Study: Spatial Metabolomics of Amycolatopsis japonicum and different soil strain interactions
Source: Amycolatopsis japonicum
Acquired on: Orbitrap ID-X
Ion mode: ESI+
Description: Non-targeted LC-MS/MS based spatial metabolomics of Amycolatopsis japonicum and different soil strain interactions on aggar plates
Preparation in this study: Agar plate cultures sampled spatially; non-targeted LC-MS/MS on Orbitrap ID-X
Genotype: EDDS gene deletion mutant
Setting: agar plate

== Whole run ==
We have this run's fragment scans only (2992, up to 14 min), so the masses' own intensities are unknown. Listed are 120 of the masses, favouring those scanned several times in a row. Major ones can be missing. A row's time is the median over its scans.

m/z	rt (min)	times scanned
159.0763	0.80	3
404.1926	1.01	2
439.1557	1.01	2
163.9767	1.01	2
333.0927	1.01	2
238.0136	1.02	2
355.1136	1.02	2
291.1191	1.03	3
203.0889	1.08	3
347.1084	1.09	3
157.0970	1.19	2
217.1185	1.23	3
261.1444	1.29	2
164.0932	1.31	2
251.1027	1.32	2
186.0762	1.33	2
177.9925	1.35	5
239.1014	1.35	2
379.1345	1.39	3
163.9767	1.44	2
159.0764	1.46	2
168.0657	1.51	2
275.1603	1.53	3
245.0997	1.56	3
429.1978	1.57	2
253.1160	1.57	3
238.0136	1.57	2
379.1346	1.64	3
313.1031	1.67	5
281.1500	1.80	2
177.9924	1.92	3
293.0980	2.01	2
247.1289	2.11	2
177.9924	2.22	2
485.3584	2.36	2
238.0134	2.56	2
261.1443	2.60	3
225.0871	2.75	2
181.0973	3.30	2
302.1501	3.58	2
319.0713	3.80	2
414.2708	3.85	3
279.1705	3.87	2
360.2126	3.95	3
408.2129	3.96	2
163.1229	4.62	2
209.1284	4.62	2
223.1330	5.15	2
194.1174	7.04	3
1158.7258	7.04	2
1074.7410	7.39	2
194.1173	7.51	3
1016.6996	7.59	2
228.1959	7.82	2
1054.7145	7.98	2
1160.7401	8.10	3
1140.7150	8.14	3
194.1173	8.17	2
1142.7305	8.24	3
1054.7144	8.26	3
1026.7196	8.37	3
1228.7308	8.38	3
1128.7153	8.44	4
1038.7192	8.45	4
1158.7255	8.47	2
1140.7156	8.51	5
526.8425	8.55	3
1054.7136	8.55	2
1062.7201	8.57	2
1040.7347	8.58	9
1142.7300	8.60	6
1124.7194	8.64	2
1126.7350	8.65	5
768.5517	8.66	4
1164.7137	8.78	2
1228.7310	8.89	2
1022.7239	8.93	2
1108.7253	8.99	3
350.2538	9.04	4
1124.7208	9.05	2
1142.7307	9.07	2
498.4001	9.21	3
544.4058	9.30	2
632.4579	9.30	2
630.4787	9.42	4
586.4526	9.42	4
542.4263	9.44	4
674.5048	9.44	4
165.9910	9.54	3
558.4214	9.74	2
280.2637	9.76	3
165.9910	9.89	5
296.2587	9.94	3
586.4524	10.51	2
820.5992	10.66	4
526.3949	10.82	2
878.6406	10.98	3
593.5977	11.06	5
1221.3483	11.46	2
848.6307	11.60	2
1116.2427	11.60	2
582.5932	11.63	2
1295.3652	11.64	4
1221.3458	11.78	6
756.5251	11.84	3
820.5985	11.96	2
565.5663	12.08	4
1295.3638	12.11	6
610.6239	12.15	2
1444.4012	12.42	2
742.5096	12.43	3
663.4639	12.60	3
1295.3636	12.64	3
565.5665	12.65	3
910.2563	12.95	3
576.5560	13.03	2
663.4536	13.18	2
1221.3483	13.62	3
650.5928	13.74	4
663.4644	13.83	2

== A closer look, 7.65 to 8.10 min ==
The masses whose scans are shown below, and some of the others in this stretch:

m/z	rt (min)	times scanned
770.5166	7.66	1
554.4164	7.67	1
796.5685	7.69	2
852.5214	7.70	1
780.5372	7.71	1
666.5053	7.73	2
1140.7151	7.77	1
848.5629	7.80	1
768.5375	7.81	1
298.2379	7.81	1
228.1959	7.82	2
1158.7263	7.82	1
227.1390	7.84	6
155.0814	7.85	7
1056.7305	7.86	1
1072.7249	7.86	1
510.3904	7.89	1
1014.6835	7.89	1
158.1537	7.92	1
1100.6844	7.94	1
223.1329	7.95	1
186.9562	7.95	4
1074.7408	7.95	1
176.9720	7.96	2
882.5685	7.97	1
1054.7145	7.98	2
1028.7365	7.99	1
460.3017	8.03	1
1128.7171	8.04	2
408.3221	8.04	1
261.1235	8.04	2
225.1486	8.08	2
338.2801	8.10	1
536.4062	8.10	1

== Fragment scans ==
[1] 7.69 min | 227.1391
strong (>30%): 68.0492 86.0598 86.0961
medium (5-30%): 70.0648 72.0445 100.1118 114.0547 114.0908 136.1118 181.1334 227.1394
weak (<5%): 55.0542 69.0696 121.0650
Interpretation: C11H18N2O3, [M+H]+: cyclo(L-Leu-L-4-Hyp) or an isomer (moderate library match). CC(C)CC1NC(=O)C2CC(O)CN2C1=O. Compound class: Organic acids and derivatives > Carboxylic acids and derivatives.
Peaks: 227.1394 precursor; 181.1334 C10H17N2O+ (loss of CH2O2); 136.1118 C9H14N+ (loss of C2H5NO3); 114.0908 C6H12NO+; 114.0547 C5H8NO2+; 86.0961 C5H12N+; 86.0598 C4H8NO+; 72.0445 C3H6NO+; 70.0648 C4H8N+; 69.0696 C5H9+; 68.0492 C4H6N+

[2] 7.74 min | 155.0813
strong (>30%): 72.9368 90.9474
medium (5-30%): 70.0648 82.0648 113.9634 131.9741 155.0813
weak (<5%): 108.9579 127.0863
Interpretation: Tentative composition C7H11N2O2+. Much of the strong signal is not assigned to this ion.

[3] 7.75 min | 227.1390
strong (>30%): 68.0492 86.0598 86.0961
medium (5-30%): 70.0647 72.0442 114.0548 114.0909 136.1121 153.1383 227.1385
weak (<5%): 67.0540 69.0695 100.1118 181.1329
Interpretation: [M+H]+ of C11H18N2O3. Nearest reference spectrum cyclo(L-Leu-L-4-Hyp), CC(C)CC1NC(=O)C2CC(O)CN2C1=O; the fit is partial, so an isomer is as likely. Belongs to Organic acids and derivatives / Carboxylic acids and derivatives.
Peaks: 227.1385 precursor; 181.1329 C10H17N2O+ (loss of CH2O2); 153.1383 C9H17N2+ (loss of C2H2O3); 136.1121 C9H14N+ (loss of C2H5NO3); 114.0909 C6H12NO+; 114.0548 C5H8NO2+; 86.0961 C5H12N+; 86.0598 C4H8NO+; 72.0442 C3H6NO+; 70.0647 C4H8N+; 69.0695 C5H9+; 68.0492 C4H6N+; 67.0540 C5H7+

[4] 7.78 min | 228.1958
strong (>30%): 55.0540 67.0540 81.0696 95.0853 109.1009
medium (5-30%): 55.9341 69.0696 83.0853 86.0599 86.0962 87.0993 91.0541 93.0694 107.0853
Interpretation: Ion formula C13H26NO2+; adduct and structure open. Estimated probability 1.00.
Structure candidates for C13H25NO2 [M+H]+, most likely first: 13-aminotridec-8-enoic acid, NCCCCC=CCCCCCCC(=O)O 0.23; 12-oxotridecanamide, CC(=O)CCCCCCCCCCC(N)=O 0.17; something else 0.60
Peaks: 109.1009 C8H13+; 107.0853 C8H11+; 95.0853 C7H11+; 93.0694 C7H9+; 91.0541 C7H7+; 86.0962 C5H12N+; 86.0599 C4H8NO+; 83.0853 C6H11+; 81.0696 C6H9+; 69.0696 C5H9+; 67.0540 C5H7+; 55.0540 C4H7+

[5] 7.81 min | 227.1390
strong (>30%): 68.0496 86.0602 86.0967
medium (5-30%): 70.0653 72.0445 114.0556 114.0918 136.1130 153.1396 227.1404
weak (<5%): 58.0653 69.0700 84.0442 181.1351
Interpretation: Level 3: C11H18N2O3 | [M+H]+ | cyclo(L-Leu-L-4-Hyp) or isomer | CC(C)CC1NC(=O)C2CC(O)CN2C1=O. (Organic acids and derivatives / Carboxylic acids and derivatives).
Peaks: 227.1404 precursor; 114.0918 C6H12NO+; 114.0556 C5H8NO2+; 86.0967 C5H12N+; 86.0602 C4H8NO+; 72.0445 C3H6NO+; 70.0653 C4H8N+; 69.0700 C5H9+; 68.0496 C4H6N+; 58.0653 C3H8N+

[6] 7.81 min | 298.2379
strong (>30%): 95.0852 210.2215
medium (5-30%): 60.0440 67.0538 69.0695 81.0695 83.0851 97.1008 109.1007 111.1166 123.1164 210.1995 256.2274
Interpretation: Likely formula C17H31NO3 ([M+H]+, ion C17H32NO3+). Estimated probability 0.95. Likely class: Carboxylic acids and derivatives.
Peaks: 256.2274 C15H30NO2+ (loss of C2H2O); 210.2215 C14H28N+ (loss of C3H4O3); 123.1164 C9H15+; 111.1166 C8H15+; 109.1007 C8H13+; 97.1008 C7H13+; 95.0852 C7H11+; 83.0851 C6H11+; 81.0695 C6H9+; 69.0695 C5H9+; 67.0538 C5H7+; 60.0440 C2H6NO+

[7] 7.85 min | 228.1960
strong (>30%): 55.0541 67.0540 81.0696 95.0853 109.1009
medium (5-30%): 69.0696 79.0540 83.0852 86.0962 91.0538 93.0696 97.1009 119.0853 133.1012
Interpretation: Ion formula C13H26NO2+; adduct and structure open. Estimated probability 1.00.
Peaks: 133.1012 C10H13+; 119.0853 C9H11+; 109.1009 C8H13+; 97.1009 C7H13+; 95.0853 C7H11+; 93.0696 C7H9+; 91.0538 C7H7+; 86.0962 C5H12N+; 83.0852 C6H11+; 81.0696 C6H9+; 79.0540 C6H7+; 69.0696 C5H9+; 67.0540 C5H7+; 55.0541 C4H7+

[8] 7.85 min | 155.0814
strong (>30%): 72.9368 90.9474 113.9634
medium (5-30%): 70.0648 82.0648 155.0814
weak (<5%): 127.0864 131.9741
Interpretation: Tentative composition C7H11N2O2+. Much of the strong signal is not assigned to this ion.

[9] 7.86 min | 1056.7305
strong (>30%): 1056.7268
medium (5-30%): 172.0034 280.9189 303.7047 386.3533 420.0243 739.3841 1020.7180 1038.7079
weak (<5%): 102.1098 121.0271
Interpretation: Tentative composition C56H102N3O15+.

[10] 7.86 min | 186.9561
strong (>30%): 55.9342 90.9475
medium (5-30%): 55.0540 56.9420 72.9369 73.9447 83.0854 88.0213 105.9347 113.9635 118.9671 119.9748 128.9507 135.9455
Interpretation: Reads as inorganic or metal-containing ion. Estimated probability 0.80.

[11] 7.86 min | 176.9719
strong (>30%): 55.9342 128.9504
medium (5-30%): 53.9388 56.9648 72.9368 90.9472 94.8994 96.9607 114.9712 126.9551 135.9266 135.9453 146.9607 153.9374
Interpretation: Reads as inorganic or metal-containing ion. Estimated probability 0.80.

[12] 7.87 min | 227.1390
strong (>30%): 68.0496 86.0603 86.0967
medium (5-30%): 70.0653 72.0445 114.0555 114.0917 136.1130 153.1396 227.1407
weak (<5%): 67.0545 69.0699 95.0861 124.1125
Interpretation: [M+H]+ of C11H18N2O3. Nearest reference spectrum cyclo(L-Leu-L-4-Hyp), CC(C)CC1NC(=O)C2CC(O)CN2C1=O; the fit is partial, so an isomer is as likely. Class: Carboxylic acids and derivatives.
Peaks: 227.1407 precursor; 124.1125 C8H14N+; 114.0917 C6H12NO+; 114.0555 C5H8NO2+; 86.0967 C5H12N+; 86.0603 C4H8NO+; 72.0445 C3H6NO+; 70.0653 C4H8N+; 69.0699 C5H9+; 68.0496 C4H6N+; 67.0545 C5H7+

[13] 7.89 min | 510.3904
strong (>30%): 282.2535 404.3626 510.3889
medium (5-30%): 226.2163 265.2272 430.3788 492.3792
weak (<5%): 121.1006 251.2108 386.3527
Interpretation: Ion C28H52N3O5+; neutral C28H51N3O5, RDBE 5; structure open.
Peaks: 510.3889 precursor; 492.3792 C28H50N3O4+ (loss of H2O); 430.3788 C27H48N3O+ (loss of CH4O4); 404.3626 C25H46N3O+; 386.3527 C25H44N3+; 282.2535 C16H32N3O+; 265.2272 C16H29N2O+; 251.2108 C15H27N2O+; 226.2163 C14H28NO+

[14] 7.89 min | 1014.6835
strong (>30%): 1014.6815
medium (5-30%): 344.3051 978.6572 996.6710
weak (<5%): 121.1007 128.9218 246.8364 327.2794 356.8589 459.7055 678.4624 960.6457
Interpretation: Mass differences fit H2O to 996.6710, 2 H2O to 978.6572. Small ions: 121.1007 C9H13+. No confident formula. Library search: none.

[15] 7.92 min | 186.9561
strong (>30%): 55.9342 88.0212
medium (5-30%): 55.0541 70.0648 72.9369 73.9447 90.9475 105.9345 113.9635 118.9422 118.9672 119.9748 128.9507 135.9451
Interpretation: Reads as inorganic or metal-containing ion. Estimated probability 0.80.

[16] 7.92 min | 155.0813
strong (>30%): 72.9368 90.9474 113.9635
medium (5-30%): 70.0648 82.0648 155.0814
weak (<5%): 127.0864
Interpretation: Tentative composition C7H11N2O2+. Much of the strong signal is not assigned to this ion.

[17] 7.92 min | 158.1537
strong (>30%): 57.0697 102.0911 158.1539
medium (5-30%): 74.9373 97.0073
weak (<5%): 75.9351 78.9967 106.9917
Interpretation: Likely formula C9H19NO ([M+H]+, ion C9H20NO+). Estimated probability 0.95.
Peaks: 158.1539 precursor; 102.0911 C5H12NO+ (loss of C4H8); 57.0697 C4H9+

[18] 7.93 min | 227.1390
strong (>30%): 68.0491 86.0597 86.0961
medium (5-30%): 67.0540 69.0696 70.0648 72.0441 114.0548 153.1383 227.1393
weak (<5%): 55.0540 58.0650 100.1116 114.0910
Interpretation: C11H18N2O3, [M+H]+: cyclo(L-Leu-L-4-Hyp) or an isomer (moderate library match). CC(C)CC1NC(=O)C2CC(O)CN2C1=O. Class: Organic acids and derivatives / Carboxylic acids and derivatives.
Peaks: 227.1393 precursor; 153.1383 C9H17N2+ (loss of C2H2O3); 114.0910 C6H12NO+; 114.0548 C5H8NO2+; 86.0961 C5H12N+; 86.0597 C4H8NO+; 72.0441 C3H6NO+; 70.0648 C4H8N+; 69.0696 C5H9+; 68.0491 C4H6N+; 67.0540 C5H7+; 58.0650 C3H8N+

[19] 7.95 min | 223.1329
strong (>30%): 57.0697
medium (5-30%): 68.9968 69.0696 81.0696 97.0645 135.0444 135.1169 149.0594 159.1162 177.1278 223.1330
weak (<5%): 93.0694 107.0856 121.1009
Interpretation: Ion formula C13H19O3+; adduct and structure open. Estimated probability 1.00.
Peaks: 223.1330 precursor; 177.1278 C12H17O+ (loss of CH2O2); 159.1162 C12H15+ (loss of CH2O2 + H2O); 149.0594 C9H9O2+ (loss of C4H10O); 135.1169 C10H15+ (loss of C3H4O3); 135.0444 C8H7O2+ (loss of C5H12O); 107.0856 C8H11+; 97.0645 C6H9O+; 81.0696 C6H9+; 69.0696 C5H9+; 68.9968 C3HO2+; 57.0697 C4H9+

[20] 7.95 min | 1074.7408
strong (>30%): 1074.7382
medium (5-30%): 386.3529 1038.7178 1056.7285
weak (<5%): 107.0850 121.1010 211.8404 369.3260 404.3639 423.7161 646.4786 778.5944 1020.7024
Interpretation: Mass differences fit H2O to 1056.7285, 2 H2O to 1038.7178. Small ions: 121.1010 C9H13+. No confident formula. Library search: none.

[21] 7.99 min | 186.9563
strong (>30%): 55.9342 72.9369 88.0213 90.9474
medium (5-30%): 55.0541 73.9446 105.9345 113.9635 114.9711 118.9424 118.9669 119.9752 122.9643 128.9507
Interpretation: Reads as inorganic or metal-containing ion. Estimated probability 0.80.

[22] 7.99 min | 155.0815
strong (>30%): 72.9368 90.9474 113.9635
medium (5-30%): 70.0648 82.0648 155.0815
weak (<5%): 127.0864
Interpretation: Tentative composition C7H11N2O2+. Much of the strong signal is not assigned to this ion.

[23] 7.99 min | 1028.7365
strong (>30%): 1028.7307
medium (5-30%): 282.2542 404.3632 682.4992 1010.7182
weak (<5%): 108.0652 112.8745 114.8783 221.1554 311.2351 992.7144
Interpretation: Mass differences fit 2 H2O to 992.7144. Small ions: 108.0652 C3H10NO3+. No confident formula. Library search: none.

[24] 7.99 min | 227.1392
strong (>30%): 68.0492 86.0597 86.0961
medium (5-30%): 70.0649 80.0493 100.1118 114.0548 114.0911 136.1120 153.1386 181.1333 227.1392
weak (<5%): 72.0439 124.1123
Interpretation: Tentative: cyclo(L-Leu-L-4-Hyp) (C11H18N2O3, [M+H]+), CC(C)CC1NC(=O)C2CC(O)CN2C1=O, or a close isomer. Class: Carboxylic acids and derivatives.
Peaks: 227.1392 precursor; 181.1333 C10H17N2O+ (loss of CH2O2); 153.1386 C9H17N2+ (loss of C2H2O3); 136.1120 C9H14N+ (loss of C2H5NO3); 124.1123 C8H14N+; 114.0911 C6H12NO+; 114.0548 C5H8NO2+; 86.0961 C5H12N+; 86.0597 C4H8NO+; 80.0493 C5H6N+; 72.0439 C3H6NO+; 70.0649 C4H8N+; 68.0492 C4H6N+

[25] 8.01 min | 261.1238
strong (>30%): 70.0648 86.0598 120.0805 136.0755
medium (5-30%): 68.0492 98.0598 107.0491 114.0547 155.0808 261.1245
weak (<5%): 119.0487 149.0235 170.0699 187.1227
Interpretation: Likely formula C14H16N2O3 ([M+H]+, ion C14H17N2O3+). Estimated probability 0.94. Likely class: Carboxylic acids and derivatives.
Peaks: 261.1245 precursor; 155.0808 C7H11N2O2+; 149.0235 C8H5O3+; 136.0755 C8H10NO+; 120.0805 C8H10N+; 114.0547 C5H8NO2+; 107.0491 C7H7O+; 98.0598 C5H8NO+; 86.0598 C4H8NO+; 70.0648 C4H8N+; 68.0492 C4H6N+

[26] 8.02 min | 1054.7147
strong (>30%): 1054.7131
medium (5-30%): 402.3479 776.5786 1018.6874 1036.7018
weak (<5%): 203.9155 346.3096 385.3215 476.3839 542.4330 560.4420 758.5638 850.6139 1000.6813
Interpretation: Mass differences fit H2O to 1036.7018, 3 H2O to 1000.6813. No confident formula. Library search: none.

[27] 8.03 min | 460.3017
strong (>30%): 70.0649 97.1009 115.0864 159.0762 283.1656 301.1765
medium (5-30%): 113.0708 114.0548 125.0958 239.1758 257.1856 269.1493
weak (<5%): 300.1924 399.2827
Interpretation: Tentative composition C22H42N3O7+. Estimated probability 0.79.
Peaks: 283.1656 C14H23N2O4+; 269.1493 C13H21N2O4+; 257.1856 C13H25N2O3+; 239.1758 C13H23N2O2+; 159.0762 C6H11N2O3+; 125.0958 C8H13O+; 115.0864 C5H11N2O+; 114.0548 C5H8NO2+; 113.0708 C5H9N2O+; 97.1009 C7H13+; 70.0649 C4H8N+

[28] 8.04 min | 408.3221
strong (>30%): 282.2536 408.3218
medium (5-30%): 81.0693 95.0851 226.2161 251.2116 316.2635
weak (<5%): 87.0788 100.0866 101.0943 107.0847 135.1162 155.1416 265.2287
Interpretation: Tentative composition C23H42N3O3+. Estimated probability 0.81.
Structure candidates for C23H38N2O3 [M+NH4]+, most likely first: COCC1CC2C3CCC(=O)C3(C)CCC2C2(C)CCC(=NOCCN)CC12 0.17; something else 0.83
Peaks: 408.3218 precursor; 316.2635 C21H34NO+ (loss of C2H8N2O2); 282.2536 C16H32N3O+; 251.2116 C15H27N2O+; 226.2161 C14H28NO+; 135.1162 C10H15+; 107.0847 C8H11+; 100.0866 C4H10N3+; 95.0851 C7H11+; 81.0693 C6H9+

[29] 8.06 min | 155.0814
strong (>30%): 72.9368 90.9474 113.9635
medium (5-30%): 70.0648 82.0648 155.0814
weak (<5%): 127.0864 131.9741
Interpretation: Tentative composition C7H11N2O2+. Much of the strong signal is not assigned to this ion.

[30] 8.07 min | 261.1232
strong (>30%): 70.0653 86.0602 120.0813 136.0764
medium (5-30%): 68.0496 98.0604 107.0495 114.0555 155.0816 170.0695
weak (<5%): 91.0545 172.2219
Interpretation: Likely formula C14H16N2O3 ([M+H]+, ion C14H17N2O3+). Estimated probability 0.94. Likely class: Carboxylic acids and derivatives.
Peaks: 155.0816 C7H11N2O2+; 136.0764 C8H10NO+; 120.0813 C8H10N+; 114.0555 C5H8NO2+; 107.0495 C7H7O+; 98.0604 C5H8NO+; 86.0602 C4H8NO+; 70.0653 C4H8N+; 68.0496 C4H6N+

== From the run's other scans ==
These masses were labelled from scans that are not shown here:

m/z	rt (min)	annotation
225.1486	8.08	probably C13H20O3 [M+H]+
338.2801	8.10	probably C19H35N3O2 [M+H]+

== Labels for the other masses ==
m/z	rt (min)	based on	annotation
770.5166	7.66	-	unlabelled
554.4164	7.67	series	likely an ethoxylated polymer, one of a series 44.026 Da apart in neutral mass
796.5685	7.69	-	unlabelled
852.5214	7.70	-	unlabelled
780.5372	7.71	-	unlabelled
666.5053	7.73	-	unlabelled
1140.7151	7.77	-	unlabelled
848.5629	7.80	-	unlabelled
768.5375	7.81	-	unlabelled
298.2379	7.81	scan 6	probably C17H31NO3 [M+H]+
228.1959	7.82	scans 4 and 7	C13H26NO2+
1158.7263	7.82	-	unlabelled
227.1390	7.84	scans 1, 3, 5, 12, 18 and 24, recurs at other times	tentatively cyclo(L-Leu-L-4-Hyp) or an isomer, C11H18N2O3 [M+H]+ (perhaps background, or a peak's tail)
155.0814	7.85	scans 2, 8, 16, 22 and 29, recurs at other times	tentatively C7H11N2O2+ (the spectrum may be mixed) (perhaps background, or a peak's tail)
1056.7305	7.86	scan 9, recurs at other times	tentatively C56H102N3O15+ (perhaps background, or a peak's tail)
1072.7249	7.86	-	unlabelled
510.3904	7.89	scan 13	C28H52N3O5+
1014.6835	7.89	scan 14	unlabelled
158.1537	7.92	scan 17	probably C9H19NO [M+H]+
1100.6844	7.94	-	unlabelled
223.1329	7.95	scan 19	C13H19O3+
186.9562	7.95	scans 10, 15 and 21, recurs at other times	probably an inorganic or metal-containing ion (perhaps background, or a peak's tail)
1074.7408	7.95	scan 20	unlabelled
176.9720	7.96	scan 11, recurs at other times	probably an inorganic or metal-containing ion (perhaps background, or a peak's tail)
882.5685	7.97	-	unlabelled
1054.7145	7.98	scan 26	unlabelled
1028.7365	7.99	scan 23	unlabelled
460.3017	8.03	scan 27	tentatively C22H42N3O7+
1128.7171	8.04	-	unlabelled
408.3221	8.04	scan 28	tentatively C23H42N3O3+
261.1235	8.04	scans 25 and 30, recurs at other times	probably C14H16N2O3 [M+H]+ (perhaps background, or a peak's tail)
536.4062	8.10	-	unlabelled